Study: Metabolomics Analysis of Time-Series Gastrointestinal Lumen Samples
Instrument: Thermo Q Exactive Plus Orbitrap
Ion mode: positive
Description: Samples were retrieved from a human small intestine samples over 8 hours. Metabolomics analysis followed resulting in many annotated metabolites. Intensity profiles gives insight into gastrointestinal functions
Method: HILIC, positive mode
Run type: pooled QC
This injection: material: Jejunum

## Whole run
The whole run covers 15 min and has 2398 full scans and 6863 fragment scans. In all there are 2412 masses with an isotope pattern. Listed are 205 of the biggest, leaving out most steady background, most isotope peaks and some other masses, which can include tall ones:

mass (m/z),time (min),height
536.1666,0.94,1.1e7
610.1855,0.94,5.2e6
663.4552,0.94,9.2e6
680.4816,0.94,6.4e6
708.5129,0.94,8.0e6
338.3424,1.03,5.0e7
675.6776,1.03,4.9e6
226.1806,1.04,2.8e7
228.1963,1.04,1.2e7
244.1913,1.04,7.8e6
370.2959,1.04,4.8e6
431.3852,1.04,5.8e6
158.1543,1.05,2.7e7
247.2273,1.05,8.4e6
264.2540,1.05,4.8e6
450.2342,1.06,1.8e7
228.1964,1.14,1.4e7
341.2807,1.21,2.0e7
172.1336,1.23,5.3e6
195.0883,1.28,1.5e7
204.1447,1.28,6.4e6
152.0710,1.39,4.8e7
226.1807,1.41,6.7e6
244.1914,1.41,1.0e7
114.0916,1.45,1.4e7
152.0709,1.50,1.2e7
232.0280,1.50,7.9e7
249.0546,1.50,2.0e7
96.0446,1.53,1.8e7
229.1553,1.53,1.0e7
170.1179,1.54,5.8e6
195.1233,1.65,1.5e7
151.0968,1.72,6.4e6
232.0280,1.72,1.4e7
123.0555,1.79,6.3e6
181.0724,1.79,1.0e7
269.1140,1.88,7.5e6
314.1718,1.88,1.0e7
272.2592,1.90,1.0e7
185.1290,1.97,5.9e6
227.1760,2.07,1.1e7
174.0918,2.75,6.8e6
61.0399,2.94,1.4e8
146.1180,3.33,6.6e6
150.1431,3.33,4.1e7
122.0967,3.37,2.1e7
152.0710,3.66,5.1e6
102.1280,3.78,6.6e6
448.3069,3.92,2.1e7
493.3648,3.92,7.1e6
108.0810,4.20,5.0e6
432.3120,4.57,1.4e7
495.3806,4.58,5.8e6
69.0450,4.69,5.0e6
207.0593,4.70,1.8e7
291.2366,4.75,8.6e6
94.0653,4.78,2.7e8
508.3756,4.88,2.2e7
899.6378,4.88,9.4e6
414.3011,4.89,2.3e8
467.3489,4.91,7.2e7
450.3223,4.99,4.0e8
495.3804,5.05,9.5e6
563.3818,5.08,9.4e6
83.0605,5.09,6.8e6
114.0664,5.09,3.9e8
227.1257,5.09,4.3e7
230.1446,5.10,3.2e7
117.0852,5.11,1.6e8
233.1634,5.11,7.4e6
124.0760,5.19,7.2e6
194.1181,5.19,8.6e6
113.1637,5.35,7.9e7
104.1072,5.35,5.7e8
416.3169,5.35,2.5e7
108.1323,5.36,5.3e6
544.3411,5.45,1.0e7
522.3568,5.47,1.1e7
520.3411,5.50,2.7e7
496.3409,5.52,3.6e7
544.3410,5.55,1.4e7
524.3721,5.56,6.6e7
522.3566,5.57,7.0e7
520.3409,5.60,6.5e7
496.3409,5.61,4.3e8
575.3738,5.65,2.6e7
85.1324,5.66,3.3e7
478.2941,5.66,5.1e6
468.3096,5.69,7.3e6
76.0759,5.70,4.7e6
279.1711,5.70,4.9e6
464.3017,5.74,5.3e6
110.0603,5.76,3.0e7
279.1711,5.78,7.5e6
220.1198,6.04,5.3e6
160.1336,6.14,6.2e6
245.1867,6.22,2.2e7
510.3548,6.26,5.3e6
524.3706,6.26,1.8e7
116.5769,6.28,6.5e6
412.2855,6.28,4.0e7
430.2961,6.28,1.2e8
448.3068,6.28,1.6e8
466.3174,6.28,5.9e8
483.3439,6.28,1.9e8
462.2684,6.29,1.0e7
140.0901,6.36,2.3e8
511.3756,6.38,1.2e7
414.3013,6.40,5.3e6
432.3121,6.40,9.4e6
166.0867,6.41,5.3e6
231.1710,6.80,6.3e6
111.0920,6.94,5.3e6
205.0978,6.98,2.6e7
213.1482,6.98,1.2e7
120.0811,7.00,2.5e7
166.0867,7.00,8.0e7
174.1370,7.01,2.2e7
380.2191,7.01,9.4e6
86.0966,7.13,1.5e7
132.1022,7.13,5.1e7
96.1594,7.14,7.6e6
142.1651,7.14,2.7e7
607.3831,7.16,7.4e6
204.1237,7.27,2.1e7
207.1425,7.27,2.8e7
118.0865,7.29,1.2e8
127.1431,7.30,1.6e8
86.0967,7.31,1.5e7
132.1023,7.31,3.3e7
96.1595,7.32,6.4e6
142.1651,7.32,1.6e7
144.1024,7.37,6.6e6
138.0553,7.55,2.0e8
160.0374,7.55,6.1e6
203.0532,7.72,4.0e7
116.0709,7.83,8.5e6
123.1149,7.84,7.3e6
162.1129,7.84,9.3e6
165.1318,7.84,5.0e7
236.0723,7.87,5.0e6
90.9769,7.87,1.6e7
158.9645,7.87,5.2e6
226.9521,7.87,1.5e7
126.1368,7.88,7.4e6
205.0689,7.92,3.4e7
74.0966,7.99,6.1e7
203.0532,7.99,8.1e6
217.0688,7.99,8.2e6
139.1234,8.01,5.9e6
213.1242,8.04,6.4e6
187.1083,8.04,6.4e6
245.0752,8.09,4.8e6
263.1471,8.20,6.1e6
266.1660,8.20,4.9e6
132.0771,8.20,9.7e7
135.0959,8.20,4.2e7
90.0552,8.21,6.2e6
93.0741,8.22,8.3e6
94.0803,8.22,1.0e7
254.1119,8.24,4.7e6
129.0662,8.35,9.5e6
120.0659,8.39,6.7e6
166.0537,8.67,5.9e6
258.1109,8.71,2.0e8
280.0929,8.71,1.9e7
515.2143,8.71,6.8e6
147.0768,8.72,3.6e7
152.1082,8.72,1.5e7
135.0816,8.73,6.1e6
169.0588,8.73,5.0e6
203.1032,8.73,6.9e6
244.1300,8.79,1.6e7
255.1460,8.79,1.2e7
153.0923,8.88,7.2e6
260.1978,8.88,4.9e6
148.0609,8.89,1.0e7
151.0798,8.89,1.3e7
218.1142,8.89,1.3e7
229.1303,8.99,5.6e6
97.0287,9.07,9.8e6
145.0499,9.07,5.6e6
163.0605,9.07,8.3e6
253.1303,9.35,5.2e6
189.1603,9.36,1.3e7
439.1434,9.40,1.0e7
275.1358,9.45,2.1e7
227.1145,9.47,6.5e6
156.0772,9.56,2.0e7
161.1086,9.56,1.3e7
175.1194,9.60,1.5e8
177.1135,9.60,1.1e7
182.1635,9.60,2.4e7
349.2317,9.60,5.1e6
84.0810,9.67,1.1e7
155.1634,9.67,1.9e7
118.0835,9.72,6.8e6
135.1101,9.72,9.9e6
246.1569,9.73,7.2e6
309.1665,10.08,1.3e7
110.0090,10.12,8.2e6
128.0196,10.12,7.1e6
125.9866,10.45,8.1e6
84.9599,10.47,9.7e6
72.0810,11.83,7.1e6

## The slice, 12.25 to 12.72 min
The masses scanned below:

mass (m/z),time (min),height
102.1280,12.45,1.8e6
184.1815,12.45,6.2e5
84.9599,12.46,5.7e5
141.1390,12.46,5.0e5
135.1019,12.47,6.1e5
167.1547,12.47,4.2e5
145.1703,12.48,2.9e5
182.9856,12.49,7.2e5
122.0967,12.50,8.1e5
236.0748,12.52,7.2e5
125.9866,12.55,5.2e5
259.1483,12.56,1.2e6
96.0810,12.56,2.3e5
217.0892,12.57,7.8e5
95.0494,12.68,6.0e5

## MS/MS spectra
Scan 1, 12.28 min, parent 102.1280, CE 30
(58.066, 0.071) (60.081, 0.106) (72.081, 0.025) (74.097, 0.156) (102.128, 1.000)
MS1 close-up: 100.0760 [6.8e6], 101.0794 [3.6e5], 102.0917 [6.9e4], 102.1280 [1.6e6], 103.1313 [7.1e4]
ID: The ion is C6H16N+. Likely class: Organonitrogen compounds.
Peak formulas, by exact mass: 102.128 C6H16N+ (precursor); 74.097 C4H12N+ (loss of C2H4); 72.081 C4H10N+ (loss of C2H6); 60.081 C3H10N+ (loss of C3H6); 58.066 C3H8N+ (loss of C3H8)

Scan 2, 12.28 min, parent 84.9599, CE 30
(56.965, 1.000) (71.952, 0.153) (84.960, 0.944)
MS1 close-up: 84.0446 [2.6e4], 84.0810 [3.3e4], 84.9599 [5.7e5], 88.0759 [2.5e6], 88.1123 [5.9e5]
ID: Likely inorganic or metal-containing ion. A better scan would help confirm this.

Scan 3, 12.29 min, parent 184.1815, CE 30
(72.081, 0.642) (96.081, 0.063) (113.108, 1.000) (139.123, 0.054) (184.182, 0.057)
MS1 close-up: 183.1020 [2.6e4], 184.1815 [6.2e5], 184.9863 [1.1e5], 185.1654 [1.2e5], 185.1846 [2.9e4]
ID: The ion is C10H22N3+.
Peak formulas, by exact mass: 184.182 C10H22N3+ (precursor); 139.123 C8H15N2+ (loss of C2H7N); 113.108 C6H13N2+ (loss of C4H9N); 96.081 C6H10N+ (loss of C4H12N2); 72.081 C4H10N+

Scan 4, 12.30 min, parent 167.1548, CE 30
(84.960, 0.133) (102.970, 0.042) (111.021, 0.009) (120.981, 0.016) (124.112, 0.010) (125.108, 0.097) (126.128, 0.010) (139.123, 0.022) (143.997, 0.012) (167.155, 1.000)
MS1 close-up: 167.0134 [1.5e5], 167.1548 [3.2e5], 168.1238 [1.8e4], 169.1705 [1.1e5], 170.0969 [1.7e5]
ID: The ion is C10H19N2+. A better scan would help confirm this.

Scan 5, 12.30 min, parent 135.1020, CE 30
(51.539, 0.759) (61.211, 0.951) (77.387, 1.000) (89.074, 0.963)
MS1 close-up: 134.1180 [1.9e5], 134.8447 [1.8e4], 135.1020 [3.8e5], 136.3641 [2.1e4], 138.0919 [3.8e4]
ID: The ion is C6H15O3+. A better scan would help confirm this. Much of the strong signal is not assigned to this ion.

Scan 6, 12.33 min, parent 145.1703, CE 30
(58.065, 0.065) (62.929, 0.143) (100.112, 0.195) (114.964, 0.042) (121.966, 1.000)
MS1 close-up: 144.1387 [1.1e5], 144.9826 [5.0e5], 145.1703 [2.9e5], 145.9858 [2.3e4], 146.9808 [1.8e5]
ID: Tentative composition C8H21N2+. Much of the strong signal is not assigned to this ion. The spectrum may be mixed.

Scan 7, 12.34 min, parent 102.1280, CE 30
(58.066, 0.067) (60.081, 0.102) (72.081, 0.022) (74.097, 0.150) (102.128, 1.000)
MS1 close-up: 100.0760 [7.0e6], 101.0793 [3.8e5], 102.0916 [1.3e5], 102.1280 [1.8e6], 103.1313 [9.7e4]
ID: The ion is C6H16N+.
Peak formulas, by exact mass: 102.128 C6H16N+ (precursor); 74.097 C4H12N+ (loss of C2H4); 72.081 C4H10N+ (loss of C2H6); 60.081 C3H10N+ (loss of C3H6); 58.066 C3H8N+ (loss of C3H8)

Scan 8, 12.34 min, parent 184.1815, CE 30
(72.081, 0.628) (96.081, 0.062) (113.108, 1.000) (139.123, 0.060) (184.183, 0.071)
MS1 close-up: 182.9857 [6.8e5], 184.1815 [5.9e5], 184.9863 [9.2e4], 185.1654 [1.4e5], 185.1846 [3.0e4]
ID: The ion is C10H22N3+.
Peak formulas, by exact mass: 184.183 C10H22N3+ (precursor); 139.123 C8H15N2+ (loss of C2H7N); 113.108 C6H13N2+ (loss of C4H9N); 96.081 C6H10N+ (loss of C4H12N2); 72.081 C4H10N+

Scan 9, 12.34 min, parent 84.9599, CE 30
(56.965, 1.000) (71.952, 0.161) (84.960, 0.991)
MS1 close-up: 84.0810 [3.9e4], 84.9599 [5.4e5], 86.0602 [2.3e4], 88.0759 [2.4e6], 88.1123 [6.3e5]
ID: Likely inorganic or metal-containing ion. A better scan would help confirm this.

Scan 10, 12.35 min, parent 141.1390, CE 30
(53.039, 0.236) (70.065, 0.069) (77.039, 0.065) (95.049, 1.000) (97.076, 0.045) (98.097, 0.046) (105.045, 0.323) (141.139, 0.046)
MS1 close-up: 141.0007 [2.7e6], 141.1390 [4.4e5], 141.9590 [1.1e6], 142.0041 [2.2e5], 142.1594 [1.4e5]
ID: Likely formula C8H16N2 ([M+H]+, ion C8H17N2+). Much of the strong signal is not assigned to this ion. The spectrum may be mixed.

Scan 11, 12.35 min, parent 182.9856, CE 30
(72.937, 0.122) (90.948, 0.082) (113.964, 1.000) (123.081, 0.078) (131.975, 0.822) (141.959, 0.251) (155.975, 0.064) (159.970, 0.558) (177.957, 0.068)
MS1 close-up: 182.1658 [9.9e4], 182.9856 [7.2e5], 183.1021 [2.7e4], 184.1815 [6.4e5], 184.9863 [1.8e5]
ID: Likely inorganic or metal-containing ion.

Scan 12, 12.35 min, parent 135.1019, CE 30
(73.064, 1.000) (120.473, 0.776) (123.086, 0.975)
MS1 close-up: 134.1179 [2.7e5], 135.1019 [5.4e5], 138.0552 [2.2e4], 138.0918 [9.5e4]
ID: The ion is C6H15O3+. A better scan would help confirm this. Much of the strong signal is not assigned to this ion.

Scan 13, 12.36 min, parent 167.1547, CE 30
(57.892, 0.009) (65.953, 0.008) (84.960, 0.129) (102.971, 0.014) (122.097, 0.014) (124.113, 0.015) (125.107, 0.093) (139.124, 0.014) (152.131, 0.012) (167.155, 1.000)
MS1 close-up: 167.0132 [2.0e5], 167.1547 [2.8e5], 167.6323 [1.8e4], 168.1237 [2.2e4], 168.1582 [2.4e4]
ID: The ion is C10H19N2+.

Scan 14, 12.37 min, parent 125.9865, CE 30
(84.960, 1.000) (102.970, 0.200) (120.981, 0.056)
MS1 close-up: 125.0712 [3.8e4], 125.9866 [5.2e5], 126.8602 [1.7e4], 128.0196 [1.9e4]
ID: Likely calcium adduct ion: CaC3H4NO2+.

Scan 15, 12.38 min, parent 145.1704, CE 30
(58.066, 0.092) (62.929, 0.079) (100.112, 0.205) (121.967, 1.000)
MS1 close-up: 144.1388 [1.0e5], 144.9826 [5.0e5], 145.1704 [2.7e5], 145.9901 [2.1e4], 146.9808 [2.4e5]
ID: Tentative composition C8H21N2+. Much of the strong signal is not assigned to this ion. The spectrum may be mixed.

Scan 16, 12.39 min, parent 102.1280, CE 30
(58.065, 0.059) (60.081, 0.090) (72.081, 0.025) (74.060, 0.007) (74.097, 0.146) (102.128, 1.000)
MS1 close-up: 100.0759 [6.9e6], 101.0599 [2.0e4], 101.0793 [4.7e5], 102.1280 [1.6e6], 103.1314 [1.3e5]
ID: The ion is C6H16N+. Likely class: Organonitrogen compounds.
Peak formulas, by exact mass: 102.128 C6H16N+ (precursor); 74.097 C4H12N+ (loss of C2H4); 72.081 C4H10N+ (loss of C2H6); 60.081 C3H10N+ (loss of C3H6); 58.065 C3H8N+ (loss of C3H8)

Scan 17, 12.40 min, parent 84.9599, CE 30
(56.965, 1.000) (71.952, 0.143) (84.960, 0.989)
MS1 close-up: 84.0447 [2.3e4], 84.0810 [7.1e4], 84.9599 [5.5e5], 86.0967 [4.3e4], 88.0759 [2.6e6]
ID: Likely inorganic or metal-containing ion. A better scan would help confirm this.

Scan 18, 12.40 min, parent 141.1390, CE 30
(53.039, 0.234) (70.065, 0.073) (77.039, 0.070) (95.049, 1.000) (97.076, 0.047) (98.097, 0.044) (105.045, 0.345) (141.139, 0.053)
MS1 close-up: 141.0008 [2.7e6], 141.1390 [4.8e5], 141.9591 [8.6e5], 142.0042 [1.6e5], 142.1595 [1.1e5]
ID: Likely formula C8H16N2 ([M+H]+, ion C8H17N2+). Much of the strong signal is not assigned to this ion. The spectrum may be mixed.

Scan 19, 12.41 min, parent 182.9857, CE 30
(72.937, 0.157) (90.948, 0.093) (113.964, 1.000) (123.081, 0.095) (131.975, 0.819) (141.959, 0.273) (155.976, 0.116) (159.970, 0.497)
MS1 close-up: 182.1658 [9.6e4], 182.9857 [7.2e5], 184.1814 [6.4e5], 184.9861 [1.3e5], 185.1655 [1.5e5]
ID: Likely inorganic or metal-containing ion.

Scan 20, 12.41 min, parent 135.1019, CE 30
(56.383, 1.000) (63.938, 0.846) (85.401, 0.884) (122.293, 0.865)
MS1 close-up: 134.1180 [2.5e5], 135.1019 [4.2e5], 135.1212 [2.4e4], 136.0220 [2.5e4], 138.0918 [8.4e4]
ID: The ion is C6H15O3+. A better scan would help confirm this. Much of the strong signal is not assigned to this ion.

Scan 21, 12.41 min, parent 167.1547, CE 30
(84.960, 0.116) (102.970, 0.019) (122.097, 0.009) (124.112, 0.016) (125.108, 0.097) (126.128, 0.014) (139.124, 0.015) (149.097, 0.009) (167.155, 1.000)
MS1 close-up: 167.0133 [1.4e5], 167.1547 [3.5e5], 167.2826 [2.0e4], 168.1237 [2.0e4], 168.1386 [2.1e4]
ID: The ion is C10H19N2+.
Peak formulas, by exact mass: 167.155 C10H19N2+ (precursor); 139.124 C8H15N2+ (loss of C2H4); 126.128 C8H16N+ (loss of C2H3N); 125.108 C7H13N2+ (loss of C3H6); 124.112 C8H14N+ (loss of C2H5N); 122.097 C8H12N+ (loss of C2H7N)

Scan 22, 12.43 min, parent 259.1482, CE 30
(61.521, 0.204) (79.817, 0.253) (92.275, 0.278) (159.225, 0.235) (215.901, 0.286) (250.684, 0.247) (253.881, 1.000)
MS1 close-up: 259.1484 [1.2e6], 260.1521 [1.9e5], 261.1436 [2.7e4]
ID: Likely inorganic or metal-containing ion. A better scan would help confirm this.

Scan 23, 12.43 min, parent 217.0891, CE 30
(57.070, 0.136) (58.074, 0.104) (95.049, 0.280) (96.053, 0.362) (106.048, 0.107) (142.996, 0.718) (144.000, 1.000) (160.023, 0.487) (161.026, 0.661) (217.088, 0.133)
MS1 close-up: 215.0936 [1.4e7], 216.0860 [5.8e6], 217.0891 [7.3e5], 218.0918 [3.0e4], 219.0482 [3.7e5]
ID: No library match. Formula: undetermined. Precursor loses C4H8 to 161.026. Fragments with one fitting formula: 95.049 C6H7O+, 57.070 C4H9+.

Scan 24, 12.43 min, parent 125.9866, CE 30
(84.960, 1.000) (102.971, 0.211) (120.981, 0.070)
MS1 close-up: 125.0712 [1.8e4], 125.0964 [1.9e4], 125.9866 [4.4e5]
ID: Likely calcium adduct ion: CaC3H4NO2+.

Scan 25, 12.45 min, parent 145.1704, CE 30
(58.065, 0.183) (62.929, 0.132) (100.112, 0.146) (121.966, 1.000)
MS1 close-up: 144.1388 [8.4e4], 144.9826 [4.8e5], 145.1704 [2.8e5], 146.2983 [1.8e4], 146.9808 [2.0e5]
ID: Tentative composition C8H21N2+. Much of the strong signal is not assigned to this ion. The spectrum may be mixed.

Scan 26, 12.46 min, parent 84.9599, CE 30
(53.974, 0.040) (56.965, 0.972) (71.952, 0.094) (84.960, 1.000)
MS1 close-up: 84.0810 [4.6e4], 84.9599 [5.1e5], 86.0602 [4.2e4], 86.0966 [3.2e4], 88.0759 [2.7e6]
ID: Likely inorganic or metal-containing ion. A better scan would help confirm this.

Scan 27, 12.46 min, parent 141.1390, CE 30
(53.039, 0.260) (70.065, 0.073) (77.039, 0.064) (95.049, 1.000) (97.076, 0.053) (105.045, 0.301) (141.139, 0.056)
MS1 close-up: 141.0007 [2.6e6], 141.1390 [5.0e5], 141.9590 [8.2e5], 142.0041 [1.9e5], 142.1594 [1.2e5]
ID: Likely formula C8H16N2 ([M+H]+, ion C8H17N2+). Much of the strong signal is not assigned to this ion. The spectrum may be mixed.

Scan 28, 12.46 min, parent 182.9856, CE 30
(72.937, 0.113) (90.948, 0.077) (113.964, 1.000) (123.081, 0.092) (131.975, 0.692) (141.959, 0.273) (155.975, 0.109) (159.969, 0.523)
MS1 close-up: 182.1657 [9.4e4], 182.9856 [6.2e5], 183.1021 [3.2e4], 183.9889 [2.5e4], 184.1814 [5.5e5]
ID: Likely inorganic or metal-containing ion.

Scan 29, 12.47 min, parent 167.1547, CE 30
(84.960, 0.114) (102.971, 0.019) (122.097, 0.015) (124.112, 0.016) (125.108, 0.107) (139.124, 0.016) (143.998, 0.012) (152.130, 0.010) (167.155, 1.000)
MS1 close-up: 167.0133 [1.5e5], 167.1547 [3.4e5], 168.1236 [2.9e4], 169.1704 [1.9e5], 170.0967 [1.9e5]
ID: The ion is C10H19N2+.
Peak formulas, by exact mass: 167.155 C10H19N2+ (precursor); 139.124 C8H15N2+ (loss of C2H4); 125.108 C7H13N2+ (loss of C3H6); 124.112 C8H14N+ (loss of C2H5N); 122.097 C8H12N+ (loss of C2H7N)

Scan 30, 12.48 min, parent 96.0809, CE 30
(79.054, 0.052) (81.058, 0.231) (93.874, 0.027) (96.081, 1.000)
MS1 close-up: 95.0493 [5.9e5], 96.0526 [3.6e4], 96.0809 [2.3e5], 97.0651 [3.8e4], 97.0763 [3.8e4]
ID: Likely formula C6H9N ([M+H]+, ion C6H10N+).
Peak formulas, by exact mass: 96.081 C6H10N+ (precursor); 79.054 C6H7+ (loss of NH3)
Possible structures for C6H9N [M+H]+ (probability): 2,5-Dimethyl-1H-pyrrole, Cc1ccc(C)[nH]1, p=41%; none of these, p=59%

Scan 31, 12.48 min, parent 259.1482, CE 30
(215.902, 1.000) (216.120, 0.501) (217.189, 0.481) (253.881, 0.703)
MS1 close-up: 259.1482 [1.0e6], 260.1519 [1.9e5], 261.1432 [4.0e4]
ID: Likely inorganic or metal-containing ion. A better scan would help confirm this.

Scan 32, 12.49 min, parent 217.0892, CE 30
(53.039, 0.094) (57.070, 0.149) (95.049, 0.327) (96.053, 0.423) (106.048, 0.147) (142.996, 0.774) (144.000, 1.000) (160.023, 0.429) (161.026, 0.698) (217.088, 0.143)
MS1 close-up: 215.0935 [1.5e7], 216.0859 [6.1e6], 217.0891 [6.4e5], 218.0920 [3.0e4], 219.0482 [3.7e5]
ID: Likely magnesium adduct ion: MgC4H16N3O4Na+.

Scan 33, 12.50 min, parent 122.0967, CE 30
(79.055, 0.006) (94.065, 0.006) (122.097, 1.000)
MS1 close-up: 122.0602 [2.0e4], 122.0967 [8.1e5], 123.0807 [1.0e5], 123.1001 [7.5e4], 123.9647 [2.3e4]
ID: The ion is C8H12N+. A better scan would help confirm this.
Peak formulas, by exact mass: 122.097 C8H12N+ (precursor); 94.065 C6H8N+ (loss of C2H4); 79.055 C6H7+ (loss of C2H5N)

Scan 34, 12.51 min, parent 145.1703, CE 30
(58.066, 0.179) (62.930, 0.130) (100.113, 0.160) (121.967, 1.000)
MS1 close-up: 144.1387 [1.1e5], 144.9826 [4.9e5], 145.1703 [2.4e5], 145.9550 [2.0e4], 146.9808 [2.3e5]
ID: Tentative composition C8H21N2+. Much of the strong signal is not assigned to this ion. The spectrum may be mixed.

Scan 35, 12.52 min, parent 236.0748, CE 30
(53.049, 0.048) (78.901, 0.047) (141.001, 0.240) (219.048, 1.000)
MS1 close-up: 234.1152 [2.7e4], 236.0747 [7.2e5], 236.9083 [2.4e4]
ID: Tentative composition C12H14NO2S+.
Peak formulas, by exact mass: 219.048 C12H11O2S+ (loss of NH3); 141.001 C6H5O2S+ (loss of C6H9N)

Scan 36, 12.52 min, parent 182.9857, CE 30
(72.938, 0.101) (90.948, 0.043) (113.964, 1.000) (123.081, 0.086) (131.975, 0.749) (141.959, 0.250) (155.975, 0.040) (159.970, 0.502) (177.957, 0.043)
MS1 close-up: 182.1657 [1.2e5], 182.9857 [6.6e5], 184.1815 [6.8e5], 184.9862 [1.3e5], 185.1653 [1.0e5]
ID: Likely inorganic or metal-containing ion.

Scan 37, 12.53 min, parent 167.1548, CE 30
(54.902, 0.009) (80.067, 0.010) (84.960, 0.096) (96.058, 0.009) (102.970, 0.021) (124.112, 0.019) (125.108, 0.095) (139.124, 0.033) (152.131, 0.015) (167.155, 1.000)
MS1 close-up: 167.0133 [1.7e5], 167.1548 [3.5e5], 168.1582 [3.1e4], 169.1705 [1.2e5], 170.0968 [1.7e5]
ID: Tentative composition C10H19N2+.
Peak formulas, by exact mass: 167.155 C10H19N2+ (precursor); 139.124 C8H15N2+ (loss of C2H4); 125.108 C7H13N2+ (loss of C3H6); 124.112 C8H14N+ (loss of C2H5N)

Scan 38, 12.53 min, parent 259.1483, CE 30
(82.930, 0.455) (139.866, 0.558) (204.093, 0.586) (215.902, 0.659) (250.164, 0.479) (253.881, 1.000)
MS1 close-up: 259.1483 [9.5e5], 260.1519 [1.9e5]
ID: Likely inorganic or metal-containing ion. A better scan would help confirm this.

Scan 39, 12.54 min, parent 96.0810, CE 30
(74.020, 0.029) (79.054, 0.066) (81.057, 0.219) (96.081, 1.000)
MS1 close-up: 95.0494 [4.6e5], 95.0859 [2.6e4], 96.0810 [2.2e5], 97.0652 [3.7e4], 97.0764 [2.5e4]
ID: Likely formula C6H9N ([M+H]+, ion C6H10N+).
Peak formulas, by exact mass: 96.081 C6H10N+ (precursor); 79.054 C6H7+ (loss of NH3)
Possible structures for C6H9N [M+H]+ (probability): 2,5-Dimethyl-1H-pyrrole, Cc1ccc(C)[nH]1, p=41%; none of these, p=59%

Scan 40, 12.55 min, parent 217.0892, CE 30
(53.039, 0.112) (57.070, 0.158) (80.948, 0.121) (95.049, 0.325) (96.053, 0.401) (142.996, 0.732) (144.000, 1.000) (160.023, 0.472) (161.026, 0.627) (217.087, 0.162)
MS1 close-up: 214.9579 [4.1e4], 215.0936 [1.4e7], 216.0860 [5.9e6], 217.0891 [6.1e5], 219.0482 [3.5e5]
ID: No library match. Formula: undetermined. Precursor loses C4H8 to 161.026. Fragments with one fitting formula: 95.049 C6H7O+, 57.070 C4H9+, 53.039 C4H5+.

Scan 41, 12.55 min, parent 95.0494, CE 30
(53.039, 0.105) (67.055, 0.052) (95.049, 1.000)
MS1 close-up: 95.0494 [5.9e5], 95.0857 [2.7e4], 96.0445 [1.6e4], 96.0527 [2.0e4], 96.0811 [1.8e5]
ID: Likely formula C6H6O ([M+H]+, ion C6H7O+).
Peak formulas, by exact mass: 95.049 C6H7O+ (precursor); 67.055 C5H7+ (loss of CO); 53.039 C4H5+ (loss of C2H2O)
Possible structures for C6H6O [M+H]+ (probability): Phenol, Oc1ccccc1, p=41%; bicyclo[2.2.0]hex-5-en-2-one, O=C1CC2C=CC12, p=4%; none of these, p=55%

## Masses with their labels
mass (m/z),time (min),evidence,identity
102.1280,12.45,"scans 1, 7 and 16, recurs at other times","C6H16N+ (perhaps background, or a peak's tail)"
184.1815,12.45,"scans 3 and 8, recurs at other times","C10H22N3+ (perhaps background, or a peak's tail)"
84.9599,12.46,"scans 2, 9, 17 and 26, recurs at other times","probably an inorganic or metal-containing ion (perhaps background, or a peak's tail)"
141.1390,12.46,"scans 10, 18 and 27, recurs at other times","probably C8H16N2 [M+H]+ (the spectrum may be mixed) (perhaps background, or a peak's tail)"
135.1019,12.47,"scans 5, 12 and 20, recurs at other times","probably C6H15O3+ (the spectrum may be mixed) (perhaps background, or a peak's tail)"
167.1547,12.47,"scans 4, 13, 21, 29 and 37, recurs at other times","probably C10H19N2+ (perhaps background, or a peak's tail)"
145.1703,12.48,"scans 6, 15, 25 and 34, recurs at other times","tentatively C8H21N2+ (the spectrum may be mixed) (perhaps background, or a peak's tail)"
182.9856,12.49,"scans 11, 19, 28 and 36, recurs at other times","probably an inorganic or metal-containing ion (perhaps background, or a peak's tail)"
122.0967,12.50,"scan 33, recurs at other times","probably C8H12N+ (perhaps background, or a peak's tail)"
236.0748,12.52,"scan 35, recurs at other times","tentatively C12H14NO2S+ (perhaps background, or a peak's tail)"
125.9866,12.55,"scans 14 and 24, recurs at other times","probably a calcium adduct ion (perhaps background, or a peak's tail)"
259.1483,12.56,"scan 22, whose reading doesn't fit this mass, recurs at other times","unassigned (perhaps background, or a peak's tail)"
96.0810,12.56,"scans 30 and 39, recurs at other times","probably C6H9N [M+H]+ (perhaps background, or a peak's tail)"
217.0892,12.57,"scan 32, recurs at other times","probably a magnesium adduct ion (perhaps background, or a peak's tail)"
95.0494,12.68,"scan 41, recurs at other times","probably C6H6O [M+H]+ (perhaps background, or a peak's tail)"